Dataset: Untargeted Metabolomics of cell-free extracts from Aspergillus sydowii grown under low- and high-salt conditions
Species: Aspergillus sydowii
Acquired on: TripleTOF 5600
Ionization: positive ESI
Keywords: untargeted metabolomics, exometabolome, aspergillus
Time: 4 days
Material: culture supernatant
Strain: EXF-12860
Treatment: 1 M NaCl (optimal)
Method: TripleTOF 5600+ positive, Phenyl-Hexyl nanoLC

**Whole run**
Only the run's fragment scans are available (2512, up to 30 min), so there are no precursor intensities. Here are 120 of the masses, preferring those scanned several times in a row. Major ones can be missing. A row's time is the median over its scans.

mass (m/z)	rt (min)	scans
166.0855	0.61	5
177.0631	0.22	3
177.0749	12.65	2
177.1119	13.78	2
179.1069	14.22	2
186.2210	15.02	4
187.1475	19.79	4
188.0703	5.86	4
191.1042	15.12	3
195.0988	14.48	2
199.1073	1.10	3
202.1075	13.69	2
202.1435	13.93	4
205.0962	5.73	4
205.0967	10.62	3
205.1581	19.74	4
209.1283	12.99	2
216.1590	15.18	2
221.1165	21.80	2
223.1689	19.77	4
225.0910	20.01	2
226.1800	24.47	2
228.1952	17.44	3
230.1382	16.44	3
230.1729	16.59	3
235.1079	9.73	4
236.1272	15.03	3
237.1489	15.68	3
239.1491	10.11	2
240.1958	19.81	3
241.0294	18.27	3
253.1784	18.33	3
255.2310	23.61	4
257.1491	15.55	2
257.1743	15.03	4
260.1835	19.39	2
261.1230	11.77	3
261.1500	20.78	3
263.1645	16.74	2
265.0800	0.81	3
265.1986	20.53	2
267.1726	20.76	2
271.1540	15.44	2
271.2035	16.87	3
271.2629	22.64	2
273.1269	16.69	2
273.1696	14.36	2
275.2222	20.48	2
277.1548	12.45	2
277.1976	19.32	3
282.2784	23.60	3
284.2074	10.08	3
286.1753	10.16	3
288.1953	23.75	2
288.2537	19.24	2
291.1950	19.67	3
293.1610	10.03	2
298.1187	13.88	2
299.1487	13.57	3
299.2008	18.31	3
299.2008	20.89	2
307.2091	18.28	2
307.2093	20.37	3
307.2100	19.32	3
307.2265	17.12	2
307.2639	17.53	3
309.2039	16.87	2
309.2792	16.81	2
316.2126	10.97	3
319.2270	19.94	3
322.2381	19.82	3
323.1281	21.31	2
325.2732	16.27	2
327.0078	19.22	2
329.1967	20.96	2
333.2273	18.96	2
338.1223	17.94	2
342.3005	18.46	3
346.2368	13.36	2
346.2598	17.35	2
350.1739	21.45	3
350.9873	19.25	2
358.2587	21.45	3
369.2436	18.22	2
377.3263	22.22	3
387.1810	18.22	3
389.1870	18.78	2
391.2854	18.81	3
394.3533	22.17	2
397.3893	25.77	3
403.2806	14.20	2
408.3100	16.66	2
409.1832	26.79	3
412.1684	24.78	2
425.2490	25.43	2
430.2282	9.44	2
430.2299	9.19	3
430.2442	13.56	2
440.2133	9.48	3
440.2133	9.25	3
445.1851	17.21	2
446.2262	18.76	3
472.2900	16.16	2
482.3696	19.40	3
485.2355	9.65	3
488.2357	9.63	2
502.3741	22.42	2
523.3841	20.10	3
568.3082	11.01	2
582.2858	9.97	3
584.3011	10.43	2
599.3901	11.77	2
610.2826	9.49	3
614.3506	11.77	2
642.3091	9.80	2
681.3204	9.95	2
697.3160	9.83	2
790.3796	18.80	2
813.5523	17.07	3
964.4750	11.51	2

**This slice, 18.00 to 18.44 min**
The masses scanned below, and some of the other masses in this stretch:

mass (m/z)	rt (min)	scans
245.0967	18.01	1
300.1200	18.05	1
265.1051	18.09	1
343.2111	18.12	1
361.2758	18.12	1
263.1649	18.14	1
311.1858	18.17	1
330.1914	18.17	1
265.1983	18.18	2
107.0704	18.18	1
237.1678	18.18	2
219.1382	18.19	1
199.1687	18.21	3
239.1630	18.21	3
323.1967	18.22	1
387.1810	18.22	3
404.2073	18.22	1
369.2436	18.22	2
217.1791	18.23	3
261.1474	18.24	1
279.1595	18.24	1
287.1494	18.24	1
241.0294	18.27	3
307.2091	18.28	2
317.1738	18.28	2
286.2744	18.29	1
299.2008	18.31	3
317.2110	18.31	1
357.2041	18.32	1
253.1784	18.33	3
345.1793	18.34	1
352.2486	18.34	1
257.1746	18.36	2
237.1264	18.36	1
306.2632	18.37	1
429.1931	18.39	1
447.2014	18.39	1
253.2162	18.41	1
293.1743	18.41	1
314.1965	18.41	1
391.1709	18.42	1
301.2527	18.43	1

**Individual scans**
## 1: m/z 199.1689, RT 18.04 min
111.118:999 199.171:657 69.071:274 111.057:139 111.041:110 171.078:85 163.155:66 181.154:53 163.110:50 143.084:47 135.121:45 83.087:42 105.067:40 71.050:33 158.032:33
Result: The ion is C12H23O2+. This scan alone may not settle the call.
Peaks:
  69.071 = C5H9+
  83.087 = C6H11+
  111.118 = C8H15+ (loss of C4H8O2)
  199.171 = C12H23O2+ (precursor)

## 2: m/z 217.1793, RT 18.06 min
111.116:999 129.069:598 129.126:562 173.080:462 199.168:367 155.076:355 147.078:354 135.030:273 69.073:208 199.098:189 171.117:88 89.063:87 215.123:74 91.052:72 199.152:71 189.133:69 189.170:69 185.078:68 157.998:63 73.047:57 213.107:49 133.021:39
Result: Tentative composition C12H25O3+. This ion alone may not settle the call.

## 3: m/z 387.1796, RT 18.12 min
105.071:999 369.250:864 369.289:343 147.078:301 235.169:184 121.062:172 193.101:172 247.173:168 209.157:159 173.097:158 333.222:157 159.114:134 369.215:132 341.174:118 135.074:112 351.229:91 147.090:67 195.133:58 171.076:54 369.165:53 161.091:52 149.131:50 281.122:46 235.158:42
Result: Tentative composition C22H27O6+.

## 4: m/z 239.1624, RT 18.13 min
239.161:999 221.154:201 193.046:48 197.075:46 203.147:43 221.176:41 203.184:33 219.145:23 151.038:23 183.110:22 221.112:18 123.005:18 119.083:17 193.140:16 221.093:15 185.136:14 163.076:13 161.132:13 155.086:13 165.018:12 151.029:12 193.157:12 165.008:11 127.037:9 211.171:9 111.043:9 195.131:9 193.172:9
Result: Candidate ion formulas, none certain: C14H23O3+, score 0.40.

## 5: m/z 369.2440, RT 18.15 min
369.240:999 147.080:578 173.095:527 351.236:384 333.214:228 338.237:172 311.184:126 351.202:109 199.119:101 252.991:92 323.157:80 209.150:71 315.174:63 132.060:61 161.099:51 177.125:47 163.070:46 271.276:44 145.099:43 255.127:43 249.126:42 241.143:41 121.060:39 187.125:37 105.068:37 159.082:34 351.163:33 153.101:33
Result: Tentative composition C24H33O3+.
Structure candidates, most likely first:
  0.05 CC1(C)CCC2(CCC3C4CCc5cc(O)ccc5C4CCC32C)OC1=O as [M+H]+
  0.05 COC1CCC2(O1)C1CC1C1C3C=CC4=CC(=O)CCC4(C)C3CCC12C as [M+H]+
  0.03 12alpha-hydroxy-3-oxochola-4,6-dien-24-oate, CC(CCC(=O)O)C1CCC2C3C=CC4=CC(=O)CCC4(C)C3CC(O)C12C as [M+H-H2O]+
  0.87 not listed
Peaks:
  147.080 = C10H11O+
  159.082 = C11H11O+
  173.095 = C12H13O+
  351.236 = C24H31O2+ (loss of H2O)
  369.240 = C24H33O3+ (precursor)

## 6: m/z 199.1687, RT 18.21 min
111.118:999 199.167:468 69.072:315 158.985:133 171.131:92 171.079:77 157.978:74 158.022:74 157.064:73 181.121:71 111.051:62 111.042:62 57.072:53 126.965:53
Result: C12H23O2+; most likely C12H22O2 as [M+H]+. No structure assigned. This scan alone may not settle the call.
Structure candidates, most likely first:
  0.11 1-Octen-3-yl butyrate, C=CC(CCCCC)OC(=O)CCC as [M+H]+
  0.03 CC(C)C(=O)OCC(C)(C)C(O)C(C)C as [M+H-H2O]+
  0.86 not listed
Peaks:
  57.072 = C4H9+
  111.118 = C8H15+ (loss of C4H8O2)

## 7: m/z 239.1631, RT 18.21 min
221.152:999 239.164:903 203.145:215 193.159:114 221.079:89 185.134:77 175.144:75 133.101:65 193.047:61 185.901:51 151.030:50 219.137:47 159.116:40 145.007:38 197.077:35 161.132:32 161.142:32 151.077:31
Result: C14H23O3+; most likely C14H22O3 as [M+H]+. No structure assigned.
Peaks:
  133.101 = C10H13+
  185.134 = C14H17+ (loss of 3 H2O)
  193.159 = C13H21O+ (loss of CH2O2)
  203.145 = C14H19O+ (loss of 2 H2O)
  221.152 = C14H21O2+ (loss of H2O)
  239.164 = C14H23O3+ (precursor)

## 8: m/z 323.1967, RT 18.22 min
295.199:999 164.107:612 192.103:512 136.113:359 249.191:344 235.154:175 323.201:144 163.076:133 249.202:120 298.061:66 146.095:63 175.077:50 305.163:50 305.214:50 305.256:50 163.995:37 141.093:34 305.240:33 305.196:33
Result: C17H27N2O4+; most likely C17H26N2O4 as [M+H]+. No structure assigned. Likely class: Carboxylic acids and derivatives.
Peaks:
  136.113 = C9H14N+
  146.095 = C10H12N+
  163.076 = C10H11O2+
  164.107 = C10H14NO+
  175.077 = C11H11O2+
  192.103 = C11H14NO2+
  295.199 = C16H27N2O3+ (loss of CO)
  323.201 = C17H27N2O4+ (precursor)

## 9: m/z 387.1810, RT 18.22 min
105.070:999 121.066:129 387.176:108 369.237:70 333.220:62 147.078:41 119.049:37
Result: C22H27O6+; most likely C22H26O6 as [M+H]+. No structure assigned.
Structure candidates for C22H26O6 [M+H]+, most likely first:
  0.51 Cc1ccc(C2OC3COC(c4ccc(C)cc4)OC3C(C(O)CO)O2)cc1
  0.05 Cc1ccc(C2OCC(C3OC(c4ccc(C)cc4)OC3C(O)CO)O2)cc1
  0.04 Cc1ccc(C2OCC(C(O)C(O)C3COC(c4ccc(C)cc4)O3)O2)cc1
  0.40 not listed
Peaks:
  105.070 = C8H9+
  121.066 = C8H9O+

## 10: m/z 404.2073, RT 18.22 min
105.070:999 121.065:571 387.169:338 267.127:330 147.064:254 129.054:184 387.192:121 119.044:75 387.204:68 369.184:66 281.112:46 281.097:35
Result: Elutes with scan 9, and together they fit one molecule, C22H26O6, as [M+H]+ there and [M+NH4]+ here. That would make the ion C22H30NO6+.
Peaks:
  105.070 = C8H9+
  121.065 = C8H9O+
  129.054 = C6H9O3+
  147.064 = C6H11O4+

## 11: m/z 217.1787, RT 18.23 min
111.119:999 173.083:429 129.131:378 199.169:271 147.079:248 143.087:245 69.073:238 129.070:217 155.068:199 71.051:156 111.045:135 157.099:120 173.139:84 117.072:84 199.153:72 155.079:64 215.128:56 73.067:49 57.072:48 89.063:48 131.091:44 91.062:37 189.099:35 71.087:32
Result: Tentative composition C12H25O3+. This ion alone may not settle the call.

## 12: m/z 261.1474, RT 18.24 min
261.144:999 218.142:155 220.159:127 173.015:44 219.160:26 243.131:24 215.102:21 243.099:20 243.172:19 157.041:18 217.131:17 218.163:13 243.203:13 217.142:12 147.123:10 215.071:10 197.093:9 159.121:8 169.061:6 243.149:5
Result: Neutral losses: HNCO to 218.142. Small ions: 147.123 C5H15N4O+.

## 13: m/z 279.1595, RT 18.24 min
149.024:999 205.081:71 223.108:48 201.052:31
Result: [M+H]+ of C16H22O4; a weak lead is Dibutyl phthalate, CCCCOC(=O)c1ccccc1C(=O)OCCCC or something close to it. This scan alone may not settle the call.
Structure candidates for C16H22O4 [M+H]+, most likely first:
  0.39 Dibutyl phthalate, CCCCOC(=O)c1ccccc1C(=O)OCCCC
  0.13 Butyl isobutyl phthalate, CCCCOC(=O)c1ccccc1C(=O)OCC(C)C
  0.04 Octyl hydrogen phthalate, CCCCCCCCOC(=O)c1ccccc1C(=O)O
  0.44 not listed
Peaks:
  149.024 = C8H5O3+

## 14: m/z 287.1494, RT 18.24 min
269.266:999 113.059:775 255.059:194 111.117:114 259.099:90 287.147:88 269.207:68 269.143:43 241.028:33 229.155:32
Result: Tentative composition C14H23O6+. This ion alone may not settle the call.

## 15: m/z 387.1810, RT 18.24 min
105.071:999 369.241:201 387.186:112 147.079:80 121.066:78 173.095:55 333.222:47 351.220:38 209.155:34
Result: C22H27O6+; most likely C22H26O6 as [M+H]+. No structure assigned.
Structure candidates for C22H26O6 [M+H]+, most likely first:
  0.46 Cc1ccc(C2OC3COC(c4ccc(C)cc4)OC3C(C(O)CO)O2)cc1
  0.07 Cc1ccccc1C1OC2COC(c3ccccc3C)OC2C(C(O)CO)O1
  0.04 Cc1ccc(C2OCC(C3OC(c4ccc(C)cc4)OC3C(O)CO)O2)cc1
  0.03 Cc1ccc(C2OCC(C(O)C(O)C3COC(c4ccc(C)cc4)O3)O2)cc1
  0.40 not listed
Peaks:
  105.071 = C8H9+
  121.066 = C8H9O+
  173.095 = C12H13O+

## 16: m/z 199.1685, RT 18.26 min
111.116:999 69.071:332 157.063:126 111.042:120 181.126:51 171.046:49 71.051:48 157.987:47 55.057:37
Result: The ion is C12H23O2+.
Peaks:
  69.071 = C5H9+
  111.116 = C8H15+ (loss of C4H8O2)

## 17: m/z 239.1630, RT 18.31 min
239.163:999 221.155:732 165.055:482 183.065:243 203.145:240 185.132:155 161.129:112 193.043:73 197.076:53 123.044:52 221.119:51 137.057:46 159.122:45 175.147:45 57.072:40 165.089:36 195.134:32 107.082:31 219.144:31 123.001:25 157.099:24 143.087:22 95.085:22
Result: C14H23O3+; most likely C14H22O3 as [M+H]+. No structure assigned. This scan alone may not settle the call.
Peaks:
  123.044 = C7H7O2+
  175.147 = C13H19+ (loss of CH2O2 + H2O)
  185.132 = C14H17+ (loss of 3 H2O)
  203.145 = C14H19O+ (loss of 2 H2O)
  221.155 = C14H21O2+ (loss of H2O)
  239.163 = C14H23O3+ (precursor)

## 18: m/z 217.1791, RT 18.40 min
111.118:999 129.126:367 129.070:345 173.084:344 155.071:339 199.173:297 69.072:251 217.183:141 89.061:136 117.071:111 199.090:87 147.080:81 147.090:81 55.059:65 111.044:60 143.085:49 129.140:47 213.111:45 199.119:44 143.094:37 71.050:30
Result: The ion is C12H25O3+. This scan alone may not settle the call.

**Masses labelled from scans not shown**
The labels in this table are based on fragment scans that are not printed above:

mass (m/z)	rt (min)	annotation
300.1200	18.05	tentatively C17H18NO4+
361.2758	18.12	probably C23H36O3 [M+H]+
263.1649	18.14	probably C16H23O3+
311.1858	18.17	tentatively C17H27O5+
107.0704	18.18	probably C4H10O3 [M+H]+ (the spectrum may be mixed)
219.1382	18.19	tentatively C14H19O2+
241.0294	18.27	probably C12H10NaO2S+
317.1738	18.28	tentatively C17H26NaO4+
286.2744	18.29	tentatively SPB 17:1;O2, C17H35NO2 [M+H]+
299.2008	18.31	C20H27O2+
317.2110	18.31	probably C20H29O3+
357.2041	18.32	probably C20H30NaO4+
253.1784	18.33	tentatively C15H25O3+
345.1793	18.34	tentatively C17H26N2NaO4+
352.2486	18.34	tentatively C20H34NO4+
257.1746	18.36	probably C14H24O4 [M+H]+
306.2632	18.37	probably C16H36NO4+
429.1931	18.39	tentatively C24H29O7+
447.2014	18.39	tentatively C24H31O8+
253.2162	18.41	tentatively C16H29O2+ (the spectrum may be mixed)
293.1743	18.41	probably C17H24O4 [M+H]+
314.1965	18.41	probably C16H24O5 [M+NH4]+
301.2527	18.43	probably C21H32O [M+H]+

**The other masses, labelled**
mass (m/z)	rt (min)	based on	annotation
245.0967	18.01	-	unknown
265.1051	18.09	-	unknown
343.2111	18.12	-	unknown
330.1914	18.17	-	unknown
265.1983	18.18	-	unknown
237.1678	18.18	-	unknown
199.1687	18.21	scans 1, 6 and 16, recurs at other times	probably C12H22O2 [M+H]+ (perhaps background, or a peak's tail)
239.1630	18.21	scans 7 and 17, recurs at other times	probably C14H22O3 [M+H]+ (perhaps background, or a peak's tail)
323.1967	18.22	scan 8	probably C17H26N2O4 [M+H]+
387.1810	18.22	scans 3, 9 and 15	probably C22H26O6 [M+H]+
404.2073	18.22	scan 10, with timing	probably [M+NH4]+ of the molecule that gives 387.1810 (C22H26O6)
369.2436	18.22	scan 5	tentatively C24H33O3+
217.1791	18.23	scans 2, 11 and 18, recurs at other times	tentatively C12H25O3+ (perhaps background, or a peak's tail)
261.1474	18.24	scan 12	unknown
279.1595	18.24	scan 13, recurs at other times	tentatively Dibutyl phthalate or an isomer, C16H22O4 [M+H]+, usually a lab contaminant (perhaps background, or a peak's tail)
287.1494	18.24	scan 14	tentatively C14H23O6+
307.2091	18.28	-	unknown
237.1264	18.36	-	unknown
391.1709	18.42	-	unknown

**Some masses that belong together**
- At 18.22 min, 2 masses probably come from one molecule, C22H26O6: 387.1810 [M+H]+ and 404.2073 [M+NH4]+.